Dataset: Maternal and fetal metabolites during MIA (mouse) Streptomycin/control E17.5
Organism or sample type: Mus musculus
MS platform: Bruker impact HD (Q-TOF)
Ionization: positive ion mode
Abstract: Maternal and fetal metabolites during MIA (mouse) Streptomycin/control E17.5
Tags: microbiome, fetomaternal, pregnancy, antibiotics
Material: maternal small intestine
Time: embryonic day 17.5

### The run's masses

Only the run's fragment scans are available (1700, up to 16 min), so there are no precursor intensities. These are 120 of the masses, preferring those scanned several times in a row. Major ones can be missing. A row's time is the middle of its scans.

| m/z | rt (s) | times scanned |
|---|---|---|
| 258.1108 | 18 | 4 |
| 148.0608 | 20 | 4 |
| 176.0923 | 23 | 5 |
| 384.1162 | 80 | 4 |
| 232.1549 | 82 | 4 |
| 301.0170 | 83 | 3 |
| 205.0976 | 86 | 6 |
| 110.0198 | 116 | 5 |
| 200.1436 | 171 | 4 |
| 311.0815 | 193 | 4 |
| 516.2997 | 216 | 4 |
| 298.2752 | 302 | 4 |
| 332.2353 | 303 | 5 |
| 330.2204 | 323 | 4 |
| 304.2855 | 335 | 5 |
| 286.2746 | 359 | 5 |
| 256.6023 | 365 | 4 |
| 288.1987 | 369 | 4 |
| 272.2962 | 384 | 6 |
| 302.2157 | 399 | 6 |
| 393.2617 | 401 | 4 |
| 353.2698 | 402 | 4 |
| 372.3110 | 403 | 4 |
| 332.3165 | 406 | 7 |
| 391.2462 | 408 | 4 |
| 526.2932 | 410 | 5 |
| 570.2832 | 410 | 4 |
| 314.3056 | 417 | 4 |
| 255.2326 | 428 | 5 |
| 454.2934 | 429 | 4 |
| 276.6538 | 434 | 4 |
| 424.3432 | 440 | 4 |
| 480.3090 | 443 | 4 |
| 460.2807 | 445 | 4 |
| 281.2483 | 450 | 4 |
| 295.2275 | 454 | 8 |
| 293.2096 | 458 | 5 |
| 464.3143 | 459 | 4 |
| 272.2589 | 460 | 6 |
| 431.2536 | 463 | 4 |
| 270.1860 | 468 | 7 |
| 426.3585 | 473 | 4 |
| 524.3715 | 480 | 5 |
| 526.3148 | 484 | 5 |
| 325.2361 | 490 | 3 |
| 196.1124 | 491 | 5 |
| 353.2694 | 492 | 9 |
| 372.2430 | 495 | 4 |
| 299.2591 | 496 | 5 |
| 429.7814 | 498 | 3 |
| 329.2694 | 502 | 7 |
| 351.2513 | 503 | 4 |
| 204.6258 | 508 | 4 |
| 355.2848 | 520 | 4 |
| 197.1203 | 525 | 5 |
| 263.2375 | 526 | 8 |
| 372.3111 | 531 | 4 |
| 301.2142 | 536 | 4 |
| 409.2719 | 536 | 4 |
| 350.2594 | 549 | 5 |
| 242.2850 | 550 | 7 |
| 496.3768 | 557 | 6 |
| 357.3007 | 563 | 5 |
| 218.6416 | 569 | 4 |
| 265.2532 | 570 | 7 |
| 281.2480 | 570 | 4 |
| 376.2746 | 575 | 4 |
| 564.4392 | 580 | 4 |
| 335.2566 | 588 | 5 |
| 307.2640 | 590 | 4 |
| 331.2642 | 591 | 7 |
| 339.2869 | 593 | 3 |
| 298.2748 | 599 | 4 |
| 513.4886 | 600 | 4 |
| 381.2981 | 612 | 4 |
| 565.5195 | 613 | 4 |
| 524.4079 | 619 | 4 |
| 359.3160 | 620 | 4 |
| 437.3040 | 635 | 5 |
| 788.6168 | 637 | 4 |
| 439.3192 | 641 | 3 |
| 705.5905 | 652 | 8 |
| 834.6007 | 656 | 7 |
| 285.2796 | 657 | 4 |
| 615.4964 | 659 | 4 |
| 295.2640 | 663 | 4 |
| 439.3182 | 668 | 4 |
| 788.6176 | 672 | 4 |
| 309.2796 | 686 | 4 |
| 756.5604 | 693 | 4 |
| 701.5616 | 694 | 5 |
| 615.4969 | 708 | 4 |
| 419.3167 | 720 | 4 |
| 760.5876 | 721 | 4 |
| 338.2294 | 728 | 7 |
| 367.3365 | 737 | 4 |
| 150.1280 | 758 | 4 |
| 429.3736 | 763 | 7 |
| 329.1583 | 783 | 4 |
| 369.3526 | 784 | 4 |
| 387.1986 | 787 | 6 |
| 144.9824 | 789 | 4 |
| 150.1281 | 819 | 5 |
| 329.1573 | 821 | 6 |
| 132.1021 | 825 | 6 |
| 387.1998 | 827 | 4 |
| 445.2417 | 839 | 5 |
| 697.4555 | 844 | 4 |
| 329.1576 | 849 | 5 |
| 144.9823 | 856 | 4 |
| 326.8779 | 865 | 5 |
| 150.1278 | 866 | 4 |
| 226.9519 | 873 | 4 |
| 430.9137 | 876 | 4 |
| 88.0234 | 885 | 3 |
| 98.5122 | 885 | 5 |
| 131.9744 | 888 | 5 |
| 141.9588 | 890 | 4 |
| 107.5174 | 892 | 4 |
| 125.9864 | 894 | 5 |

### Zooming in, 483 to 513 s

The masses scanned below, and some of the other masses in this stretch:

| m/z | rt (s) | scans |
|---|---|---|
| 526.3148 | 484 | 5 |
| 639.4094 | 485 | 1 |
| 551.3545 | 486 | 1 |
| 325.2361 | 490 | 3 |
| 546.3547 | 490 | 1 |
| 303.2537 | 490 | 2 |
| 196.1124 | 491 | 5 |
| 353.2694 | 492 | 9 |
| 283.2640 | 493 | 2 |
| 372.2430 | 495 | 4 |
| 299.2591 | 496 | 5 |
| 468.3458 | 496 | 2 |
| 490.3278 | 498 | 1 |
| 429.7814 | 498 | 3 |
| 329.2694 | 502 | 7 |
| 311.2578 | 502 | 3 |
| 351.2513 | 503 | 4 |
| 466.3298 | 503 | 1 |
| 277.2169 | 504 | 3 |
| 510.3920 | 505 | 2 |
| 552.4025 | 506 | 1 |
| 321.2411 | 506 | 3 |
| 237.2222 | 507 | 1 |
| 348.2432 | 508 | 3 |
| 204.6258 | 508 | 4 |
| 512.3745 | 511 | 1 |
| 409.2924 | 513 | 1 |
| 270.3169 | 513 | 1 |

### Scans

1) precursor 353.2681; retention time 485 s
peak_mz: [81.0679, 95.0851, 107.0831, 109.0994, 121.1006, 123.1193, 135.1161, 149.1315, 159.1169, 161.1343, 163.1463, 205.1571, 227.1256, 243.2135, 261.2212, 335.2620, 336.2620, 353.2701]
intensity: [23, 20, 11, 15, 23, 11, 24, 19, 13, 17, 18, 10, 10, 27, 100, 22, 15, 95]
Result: Ion C21H37O4+, likely [M+H]+ of C21H36O4; structure open.

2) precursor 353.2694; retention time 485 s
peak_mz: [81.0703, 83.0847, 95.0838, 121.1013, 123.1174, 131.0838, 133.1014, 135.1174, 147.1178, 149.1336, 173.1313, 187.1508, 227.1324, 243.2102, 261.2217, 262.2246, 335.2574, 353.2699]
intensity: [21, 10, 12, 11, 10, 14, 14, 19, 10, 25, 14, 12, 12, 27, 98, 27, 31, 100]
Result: A weak lead: MG 18:3, C21H36O4, [M+H]+. (p = 0.51).
Peak formulas, by exact mass: 353.2699 C21H37O4+ (precursor); 335.2574 C21H35O3+ (loss of H2O); 261.2217 C18H29O+ (loss of C3H8O3); 243.2102 C18H27+; 149.1336 C11H17+; 147.1178 C11H15+; 135.1174 C10H15+; 133.1014 C10H13+; 123.1174 C9H15+; 121.1013 C9H13+; 83.0847 C6H11+; 81.0703 C6H9+

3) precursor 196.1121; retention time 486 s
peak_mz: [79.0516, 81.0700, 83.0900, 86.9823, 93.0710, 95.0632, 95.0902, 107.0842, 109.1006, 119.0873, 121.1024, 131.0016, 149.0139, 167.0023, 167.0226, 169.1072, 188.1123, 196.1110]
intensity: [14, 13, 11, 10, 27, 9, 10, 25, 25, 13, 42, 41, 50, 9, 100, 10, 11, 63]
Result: Unknown.

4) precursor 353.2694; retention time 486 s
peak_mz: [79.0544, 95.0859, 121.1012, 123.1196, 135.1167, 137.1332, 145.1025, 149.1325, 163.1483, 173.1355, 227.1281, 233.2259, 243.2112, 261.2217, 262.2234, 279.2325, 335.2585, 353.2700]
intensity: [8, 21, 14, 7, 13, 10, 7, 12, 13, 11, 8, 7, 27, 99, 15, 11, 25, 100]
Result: A weak lead: MG 18:3, C21H36O4, [M+H]+. (p = 0.52).
Peak formulas, by exact mass: 353.2700 C21H37O4+ (precursor); 335.2585 C21H35O3+ (loss of H2O); 279.2325 C18H31O2+ (loss of C3H6O2); 261.2217 C18H29O+ (loss of C3H8O3); 243.2112 C18H27+; 233.2259 C17H29+ (loss of C4H8O4); 227.1281 C12H19O4+ (loss of C9H18); 163.1483 C12H19+ (loss of C9H18O4); 149.1325 C11H17+; 137.1332 C10H17+; 135.1167 C10H15+; 121.1012 C9H13+; 95.0859 C7H11+; 79.0544 C6H7+

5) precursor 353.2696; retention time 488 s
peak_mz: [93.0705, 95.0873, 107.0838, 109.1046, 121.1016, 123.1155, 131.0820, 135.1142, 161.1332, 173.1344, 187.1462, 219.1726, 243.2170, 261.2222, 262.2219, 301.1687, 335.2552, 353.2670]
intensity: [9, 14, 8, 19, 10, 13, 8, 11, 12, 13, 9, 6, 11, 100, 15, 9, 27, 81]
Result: Ion formula C21H37O4+; adduct and structure open. This scan alone may not settle the call.

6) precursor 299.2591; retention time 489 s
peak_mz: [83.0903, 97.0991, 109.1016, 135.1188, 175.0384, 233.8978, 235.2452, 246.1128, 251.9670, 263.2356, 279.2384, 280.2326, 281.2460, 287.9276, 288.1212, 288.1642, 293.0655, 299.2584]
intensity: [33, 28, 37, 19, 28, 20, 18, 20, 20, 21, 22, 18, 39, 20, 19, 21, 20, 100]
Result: Tentative composition C18H35O3+. Much of the strong signal is not assigned to this ion.

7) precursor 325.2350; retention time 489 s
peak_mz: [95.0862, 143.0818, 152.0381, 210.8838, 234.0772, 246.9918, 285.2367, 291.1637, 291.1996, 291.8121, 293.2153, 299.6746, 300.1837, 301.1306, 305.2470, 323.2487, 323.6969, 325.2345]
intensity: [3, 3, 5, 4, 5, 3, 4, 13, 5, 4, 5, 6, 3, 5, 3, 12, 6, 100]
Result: Ion formula C17H34NaO4+; adduct and structure open. This ion alone may not settle the call.

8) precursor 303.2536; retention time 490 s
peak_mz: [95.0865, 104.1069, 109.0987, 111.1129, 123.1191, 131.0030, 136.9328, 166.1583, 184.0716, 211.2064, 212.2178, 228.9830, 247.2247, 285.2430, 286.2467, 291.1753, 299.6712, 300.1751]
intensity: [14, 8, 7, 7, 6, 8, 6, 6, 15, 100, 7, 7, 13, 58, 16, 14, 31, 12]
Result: A weak lead: MG 14:0, C17H34O4, [M+H]+. (p = 0.56).
Peak formulas, by exact mass: 285.2430 C17H33O3+ (loss of H2O); 211.2064 C14H27O+ (loss of C3H8O3); 95.0865 C7H11+

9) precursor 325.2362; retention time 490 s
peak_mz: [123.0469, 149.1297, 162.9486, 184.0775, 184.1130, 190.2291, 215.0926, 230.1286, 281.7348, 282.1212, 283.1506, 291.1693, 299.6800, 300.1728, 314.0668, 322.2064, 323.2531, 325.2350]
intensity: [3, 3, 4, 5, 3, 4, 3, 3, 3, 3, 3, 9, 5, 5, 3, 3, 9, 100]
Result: Elutes with scan 8, and together they fit one molecule, C17H34O4, as [M+H]+ there and [M+Na]+ here. That would make the ion C17H34NaO4+.

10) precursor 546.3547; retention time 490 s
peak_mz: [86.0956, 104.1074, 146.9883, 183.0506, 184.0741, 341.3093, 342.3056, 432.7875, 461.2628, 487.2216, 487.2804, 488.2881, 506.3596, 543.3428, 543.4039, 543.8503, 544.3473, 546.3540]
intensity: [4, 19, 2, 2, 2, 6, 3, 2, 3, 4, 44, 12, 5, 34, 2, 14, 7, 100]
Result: Likely the lipid LPC 18:0 (C26H54NO7P, [M+Na]+). (p = 0.83).
Peak formulas, by exact mass: 546.3540 C26H54NNaO7P+ (precursor); 487.2804 C23H45NaO7P+ (loss of C3H9N); 461.2628 C21H43NaO7P+ (loss of C5H11N); 341.3093 C24H39N+•; 104.1074 C5H14NO+; 86.0956 C5H12N+

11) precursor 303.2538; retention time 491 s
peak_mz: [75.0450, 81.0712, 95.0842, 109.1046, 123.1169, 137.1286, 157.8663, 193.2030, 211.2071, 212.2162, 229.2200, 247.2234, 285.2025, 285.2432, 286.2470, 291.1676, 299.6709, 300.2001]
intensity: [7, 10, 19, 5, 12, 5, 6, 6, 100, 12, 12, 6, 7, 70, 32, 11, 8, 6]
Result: Ion formula C17H35O4+; adduct and structure open. This scan alone may not settle the call.

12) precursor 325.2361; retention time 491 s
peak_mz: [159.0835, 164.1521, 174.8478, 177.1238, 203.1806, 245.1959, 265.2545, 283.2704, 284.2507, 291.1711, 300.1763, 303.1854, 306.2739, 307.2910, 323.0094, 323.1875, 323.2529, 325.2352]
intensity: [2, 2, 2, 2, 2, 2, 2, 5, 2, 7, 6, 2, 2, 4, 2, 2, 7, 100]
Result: Elutes with scan 8, and together they fit one molecule, C17H34O4, as [M+H]+ there and [M+Na]+ here. The ion is then C17H34NaO4+.

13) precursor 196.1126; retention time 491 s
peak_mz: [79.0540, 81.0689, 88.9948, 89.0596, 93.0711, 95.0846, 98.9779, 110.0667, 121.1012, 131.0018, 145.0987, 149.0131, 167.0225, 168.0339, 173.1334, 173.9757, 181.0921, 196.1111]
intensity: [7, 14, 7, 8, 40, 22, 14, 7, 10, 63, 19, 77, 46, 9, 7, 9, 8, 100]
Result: Tentative composition C14H14N+. Possibly formed in the source. Much of the strong signal is not assigned to this ion.

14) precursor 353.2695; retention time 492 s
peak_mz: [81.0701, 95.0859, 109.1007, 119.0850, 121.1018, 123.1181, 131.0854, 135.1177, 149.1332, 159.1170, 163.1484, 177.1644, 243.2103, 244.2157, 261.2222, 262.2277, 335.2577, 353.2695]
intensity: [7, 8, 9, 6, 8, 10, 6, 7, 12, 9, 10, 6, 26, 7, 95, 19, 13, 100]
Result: Ion formula C21H37O4+; adduct and structure open. (p = 1.00).
Peak formulas, by exact mass: 353.2695 C21H37O4+ (precursor); 335.2577 C21H35O3+ (loss of H2O); 261.2222 C18H29O+ (loss of C3H8O3); 243.2103 C18H27+; 177.1644 C13H21+ (loss of C8H16O4); 163.1484 C12H19+ (loss of C9H18O4); 159.1170 C12H15+; 149.1332 C11H17+; 135.1177 C10H15+; 131.0854 C10H11+; 121.1018 C9H13+; 119.0850 C9H11+; 109.1007 C8H13+; 95.0859 C7H11+; 81.0701 C6H9+

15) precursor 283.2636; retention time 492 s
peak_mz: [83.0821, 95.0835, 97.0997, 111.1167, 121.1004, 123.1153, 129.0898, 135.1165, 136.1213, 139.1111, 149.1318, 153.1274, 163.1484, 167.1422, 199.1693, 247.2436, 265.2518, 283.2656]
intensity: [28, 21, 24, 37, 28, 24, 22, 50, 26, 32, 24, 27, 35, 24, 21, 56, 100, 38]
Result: Ion formula C18H35O2+; adduct and structure open. This scan alone may not settle the call.

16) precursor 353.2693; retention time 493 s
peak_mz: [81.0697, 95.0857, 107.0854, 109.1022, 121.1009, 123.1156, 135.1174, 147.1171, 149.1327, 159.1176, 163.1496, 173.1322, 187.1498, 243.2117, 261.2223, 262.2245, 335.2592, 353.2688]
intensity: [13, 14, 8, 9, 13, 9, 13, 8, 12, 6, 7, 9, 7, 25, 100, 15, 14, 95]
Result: Ion formula C21H37O4+; adduct and structure open. (p = 1.00). Class: Fatty Acyls.
Peak formulas, by exact mass: 353.2688 C21H37O4+ (precursor); 335.2592 C21H35O3+ (loss of H2O); 261.2223 C18H29O+ (loss of C3H8O3); 243.2117 C18H27+; 173.1322 C13H17+; 159.1176 C12H15+; 149.1327 C11H17+; 147.1171 C11H15+; 135.1174 C10H15+; 121.1009 C9H13+; 109.1022 C8H13+; 107.0854 C8H11+; 95.0857 C7H11+; 81.0697 C6H9+

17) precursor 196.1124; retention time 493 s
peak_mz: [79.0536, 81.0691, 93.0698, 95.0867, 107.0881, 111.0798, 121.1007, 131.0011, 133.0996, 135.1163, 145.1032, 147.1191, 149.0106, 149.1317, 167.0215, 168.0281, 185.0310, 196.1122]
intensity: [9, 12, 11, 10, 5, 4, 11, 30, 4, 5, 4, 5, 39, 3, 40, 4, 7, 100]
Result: Tentative composition C14H14N+. Possibly formed in the source.

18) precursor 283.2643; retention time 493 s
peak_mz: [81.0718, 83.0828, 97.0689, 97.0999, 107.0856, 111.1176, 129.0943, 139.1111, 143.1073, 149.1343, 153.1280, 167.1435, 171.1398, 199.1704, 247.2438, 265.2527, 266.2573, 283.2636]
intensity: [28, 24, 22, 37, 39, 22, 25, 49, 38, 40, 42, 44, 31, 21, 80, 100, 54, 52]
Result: Ion formula C18H35O2+; adduct and structure open.

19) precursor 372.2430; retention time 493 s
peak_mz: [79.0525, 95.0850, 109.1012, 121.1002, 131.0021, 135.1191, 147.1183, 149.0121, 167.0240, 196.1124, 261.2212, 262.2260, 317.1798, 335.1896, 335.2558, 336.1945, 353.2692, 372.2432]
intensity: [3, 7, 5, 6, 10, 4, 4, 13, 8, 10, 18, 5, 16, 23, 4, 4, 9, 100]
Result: Low-mass fragments fit 109.1012 C8H13+, 95.0850 C7H11+.

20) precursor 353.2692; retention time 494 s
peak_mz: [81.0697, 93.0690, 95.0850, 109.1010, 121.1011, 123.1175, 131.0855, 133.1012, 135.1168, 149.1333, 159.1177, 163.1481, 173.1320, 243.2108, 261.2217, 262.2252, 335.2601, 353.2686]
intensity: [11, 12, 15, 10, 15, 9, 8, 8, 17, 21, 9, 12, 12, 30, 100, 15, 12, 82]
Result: Ion formula C21H37O4+; adduct and structure open. (p = 1.00). Class: Fatty Acyls.
Peak formulas, by exact mass: 353.2686 C21H37O4+ (precursor); 261.2217 C18H29O+ (loss of C3H8O3); 243.2108 C18H27+; 173.1320 C13H17+; 163.1481 C12H19+ (loss of C9H18O4); 159.1177 C12H15+; 149.1333 C11H17+; 135.1168 C10H15+; 133.1012 C10H13+; 131.0855 C10H11+; 123.1175 C9H15+; 121.1011 C9H13+; 109.1010 C8H13+; 95.0850 C7H11+; 81.0697 C6H9+

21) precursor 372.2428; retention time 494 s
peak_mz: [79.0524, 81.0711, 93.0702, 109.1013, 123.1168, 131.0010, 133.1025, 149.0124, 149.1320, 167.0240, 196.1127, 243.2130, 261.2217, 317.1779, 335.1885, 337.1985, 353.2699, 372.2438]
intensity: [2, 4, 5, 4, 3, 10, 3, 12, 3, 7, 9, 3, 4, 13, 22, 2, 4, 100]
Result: Low-mass fragments fit 149.1320 C11H17+, 123.1168 C9H15+, 109.1013 C8H13+, 93.0702 C7H9+.

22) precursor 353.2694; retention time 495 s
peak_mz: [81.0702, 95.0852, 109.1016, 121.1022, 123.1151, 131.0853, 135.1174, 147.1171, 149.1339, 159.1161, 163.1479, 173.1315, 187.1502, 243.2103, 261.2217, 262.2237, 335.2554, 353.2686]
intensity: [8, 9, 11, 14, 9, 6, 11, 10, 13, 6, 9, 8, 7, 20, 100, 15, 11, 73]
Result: Ion formula C21H37O4+; adduct and structure open. (p = 1.00).
Peak formulas, by exact mass: 353.2686 C21H37O4+ (precursor); 261.2217 C18H29O+ (loss of C3H8O3); 243.2103 C18H27+; 163.1479 C12H19+ (loss of C9H18O4); 159.1161 C12H15+; 147.1171 C11H15+; 135.1174 C10H15+; 131.0853 C10H11+; 121.1022 C9H13+; 109.1016 C8H13+; 95.0852 C7H11+; 81.0702 C6H9+

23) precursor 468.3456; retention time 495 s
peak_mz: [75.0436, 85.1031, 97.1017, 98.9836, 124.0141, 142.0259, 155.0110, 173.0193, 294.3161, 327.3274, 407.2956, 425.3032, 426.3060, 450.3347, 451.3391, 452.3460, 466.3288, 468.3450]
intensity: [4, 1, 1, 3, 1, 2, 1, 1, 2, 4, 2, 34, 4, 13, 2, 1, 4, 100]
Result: A weak lead: LPE O-18:0, C23H50NO6P, [M+H]+. (p = 0.52).
Peak formulas, by exact mass: 468.3450 C23H51NO6P+ (precursor); 450.3347 C23H49NO5P+ (loss of H2O); 425.3032 C21H46O6P+ (loss of C2H5N); 327.3274 C21H43O2+ (loss of C2H8NO4P); 294.3161 C20H40N+; 142.0259 C2H9NO4P+; 98.9836 H4O4P+; 75.0436 C3H7O2+

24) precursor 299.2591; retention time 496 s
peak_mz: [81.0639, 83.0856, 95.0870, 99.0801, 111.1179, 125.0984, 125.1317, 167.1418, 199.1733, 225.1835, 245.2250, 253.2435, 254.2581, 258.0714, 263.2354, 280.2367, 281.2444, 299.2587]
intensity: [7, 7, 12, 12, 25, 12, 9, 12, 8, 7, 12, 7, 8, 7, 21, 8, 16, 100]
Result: Tentative composition C18H35O3+.

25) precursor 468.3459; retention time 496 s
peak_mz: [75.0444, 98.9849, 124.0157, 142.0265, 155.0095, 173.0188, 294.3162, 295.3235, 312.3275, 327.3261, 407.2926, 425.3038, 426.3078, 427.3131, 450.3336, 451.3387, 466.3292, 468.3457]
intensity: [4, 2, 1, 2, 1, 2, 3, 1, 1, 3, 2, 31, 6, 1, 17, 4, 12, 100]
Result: Lipid LPE O-18:0 (C23H50NO6P, [M+H]+); chains and positions are not fixed. (p = 0.90).
Peak formulas, by exact mass: 468.3457 C23H51NO6P+ (precursor); 450.3336 C23H49NO5P+ (loss of H2O); 425.3038 C21H46O6P+ (loss of C2H5N); 407.2926 C21H44O5P+ (loss of C2H7NO); 327.3261 C21H43O2+ (loss of C2H8NO4P); 312.3275 C20H42NO+ (loss of C3H9O5P); 294.3162 C20H40N+; 142.0265 C2H9NO4P+; 98.9849 H4O4P+; 75.0444 C3H7O2+

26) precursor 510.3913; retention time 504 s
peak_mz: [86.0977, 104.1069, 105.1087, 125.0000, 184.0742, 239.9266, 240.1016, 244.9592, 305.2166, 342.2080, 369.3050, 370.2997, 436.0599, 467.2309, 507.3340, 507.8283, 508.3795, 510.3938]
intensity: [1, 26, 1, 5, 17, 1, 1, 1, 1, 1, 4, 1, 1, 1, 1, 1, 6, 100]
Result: Ion C26H57NO6P+, likely [M+H]+ of C26H56NO6P; structure open. This scan alone may not settle the call. (p = 0.92).
Peak formulas, by exact mass: 510.3938 C26H57NO6P+ (precursor); 184.0742 C5H15NO4P+; 125.0000 C2H6O4P+; 104.1069 C5H14NO+

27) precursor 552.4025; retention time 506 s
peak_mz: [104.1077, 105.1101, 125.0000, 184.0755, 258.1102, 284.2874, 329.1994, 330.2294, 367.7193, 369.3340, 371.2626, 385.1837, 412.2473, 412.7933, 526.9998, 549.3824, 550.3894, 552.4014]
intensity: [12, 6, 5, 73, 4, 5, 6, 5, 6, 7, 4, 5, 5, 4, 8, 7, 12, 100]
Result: A weak lead: LPC 20:0 or its isomer PC O-20:0, C28H58NO7P, [M+H]+. (p = 0.58).
Peak formulas, by exact mass: 552.4014 C28H59NO7P+ (precursor); 412.2473 C18H39NO7P+ (loss of C10H20); 258.1102 C8H21NO6P+; 184.0755 C12H10NO+; 125.0000 C2H6O4P+; 104.1077 C5H14NO+

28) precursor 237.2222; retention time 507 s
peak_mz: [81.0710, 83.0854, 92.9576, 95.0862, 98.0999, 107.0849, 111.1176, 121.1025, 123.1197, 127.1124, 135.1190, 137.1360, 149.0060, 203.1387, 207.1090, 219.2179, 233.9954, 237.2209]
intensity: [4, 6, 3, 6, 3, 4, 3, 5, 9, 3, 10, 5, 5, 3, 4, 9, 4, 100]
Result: Tentative composition C16H29O+.

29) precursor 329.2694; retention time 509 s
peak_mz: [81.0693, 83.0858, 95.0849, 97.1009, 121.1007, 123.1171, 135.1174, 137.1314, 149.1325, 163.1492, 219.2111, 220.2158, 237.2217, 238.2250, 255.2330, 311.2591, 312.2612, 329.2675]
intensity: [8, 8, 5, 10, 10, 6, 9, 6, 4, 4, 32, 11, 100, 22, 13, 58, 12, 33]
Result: Ion formula C19H37O4+; adduct and structure open. (p = 1.00).
Peak formulas, by exact mass: 329.2675 C19H37O4+ (precursor); 311.2591 C19H35O3+ (loss of H2O); 255.2330 C16H31O2+ (loss of C3H6O2); 237.2217 C16H29O+ (loss of C3H8O3); 219.2111 C16H27+; 163.1492 C12H19+; 149.1325 C11H17+; 135.1174 C10H15+; 123.1171 C9H15+; 121.1007 C9H13+; 97.1009 C7H13+; 95.0849 C7H11+; 83.0858 C6H11+; 81.0693 C6H9+

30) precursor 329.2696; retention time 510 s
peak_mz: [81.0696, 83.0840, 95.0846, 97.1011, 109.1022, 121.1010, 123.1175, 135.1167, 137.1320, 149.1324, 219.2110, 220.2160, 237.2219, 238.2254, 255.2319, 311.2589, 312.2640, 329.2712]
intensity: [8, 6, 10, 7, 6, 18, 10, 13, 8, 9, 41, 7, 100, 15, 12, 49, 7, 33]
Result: Ion formula C19H37O4+; adduct and structure open. (p = 1.00).
Peak formulas, by exact mass: 329.2712 C19H37O4+ (precursor); 311.2589 C19H35O3+ (loss of H2O); 255.2319 C16H31O2+ (loss of C3H6O2); 237.2219 C16H29O+ (loss of C3H8O3); 219.2110 C16H27+; 149.1324 C11H17+; 137.1320 C10H17+ (loss of C9H20O4); 135.1167 C10H15+; 123.1175 C9H15+; 121.1010 C9H13+; 109.1022 C8H13+; 97.1011 C7H13+; 81.0696 C6H9+

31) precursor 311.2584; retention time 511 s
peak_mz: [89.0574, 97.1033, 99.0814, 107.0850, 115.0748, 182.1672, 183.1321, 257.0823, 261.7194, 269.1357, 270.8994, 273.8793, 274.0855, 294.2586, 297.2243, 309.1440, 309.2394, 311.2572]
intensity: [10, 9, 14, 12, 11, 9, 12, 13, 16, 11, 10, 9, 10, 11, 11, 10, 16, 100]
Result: Tentative composition C19H35O3+.

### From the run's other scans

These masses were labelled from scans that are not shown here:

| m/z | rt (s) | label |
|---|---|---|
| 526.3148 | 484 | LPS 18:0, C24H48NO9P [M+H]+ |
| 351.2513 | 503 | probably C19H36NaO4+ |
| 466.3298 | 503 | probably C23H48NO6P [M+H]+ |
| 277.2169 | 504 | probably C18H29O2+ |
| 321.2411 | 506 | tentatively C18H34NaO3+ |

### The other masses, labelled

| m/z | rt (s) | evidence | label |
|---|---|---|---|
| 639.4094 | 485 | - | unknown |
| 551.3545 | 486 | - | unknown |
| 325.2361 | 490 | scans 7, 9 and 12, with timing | probably [M+Na]+ of the molecule that gives 303.2537 (tentatively MG 14:0) |
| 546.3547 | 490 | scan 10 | likely LPC 18:0, C26H54NO7P [M+Na]+ |
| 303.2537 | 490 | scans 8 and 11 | tentatively MG 14:0, C17H34O4 [M+H]+ |
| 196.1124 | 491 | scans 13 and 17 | tentatively C14H14N+ (the spectrum may be mixed) |
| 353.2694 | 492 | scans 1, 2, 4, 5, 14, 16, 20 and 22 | tentatively MG 18:3, C21H36O4 [M+H]+ |
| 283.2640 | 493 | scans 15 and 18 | probably C18H35O2+ |
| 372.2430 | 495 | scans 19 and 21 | unknown |
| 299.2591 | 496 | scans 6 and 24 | tentatively C18H35O3+ (the spectrum may be mixed) |
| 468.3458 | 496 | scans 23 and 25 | LPE O-18:0, C23H50NO6P [M+H]+ |
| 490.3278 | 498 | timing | probably [M+Na]+ of the molecule that gives 468.3458 (LPE O-18:0) |
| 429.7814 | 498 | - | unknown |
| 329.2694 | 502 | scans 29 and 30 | C19H37O4+ |
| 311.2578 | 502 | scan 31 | tentatively C19H35O3+ |
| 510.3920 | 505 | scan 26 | probably C26H56NO6P [M+H]+ |
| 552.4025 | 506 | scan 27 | tentatively LPC 20:0 or its isomer PC O-20:0, C28H58NO7P [M+H]+, often an added standard |
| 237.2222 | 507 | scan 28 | tentatively C16H29O+ |
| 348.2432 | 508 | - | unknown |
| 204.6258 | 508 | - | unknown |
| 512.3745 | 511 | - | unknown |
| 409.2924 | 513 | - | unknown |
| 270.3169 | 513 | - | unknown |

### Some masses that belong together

- At 490 s, 2 masses probably come from one molecule, tentatively MG 14:0 (C17H34O4): 303.2537 [M+H]+ and 325.2361 [M+Na]+.
- At 496 s, 2 masses probably come from one molecule, LPE O-18:0 (C23H50NO6P): 468.3458 [M+H]+ and 490.3278 [M+Na]+.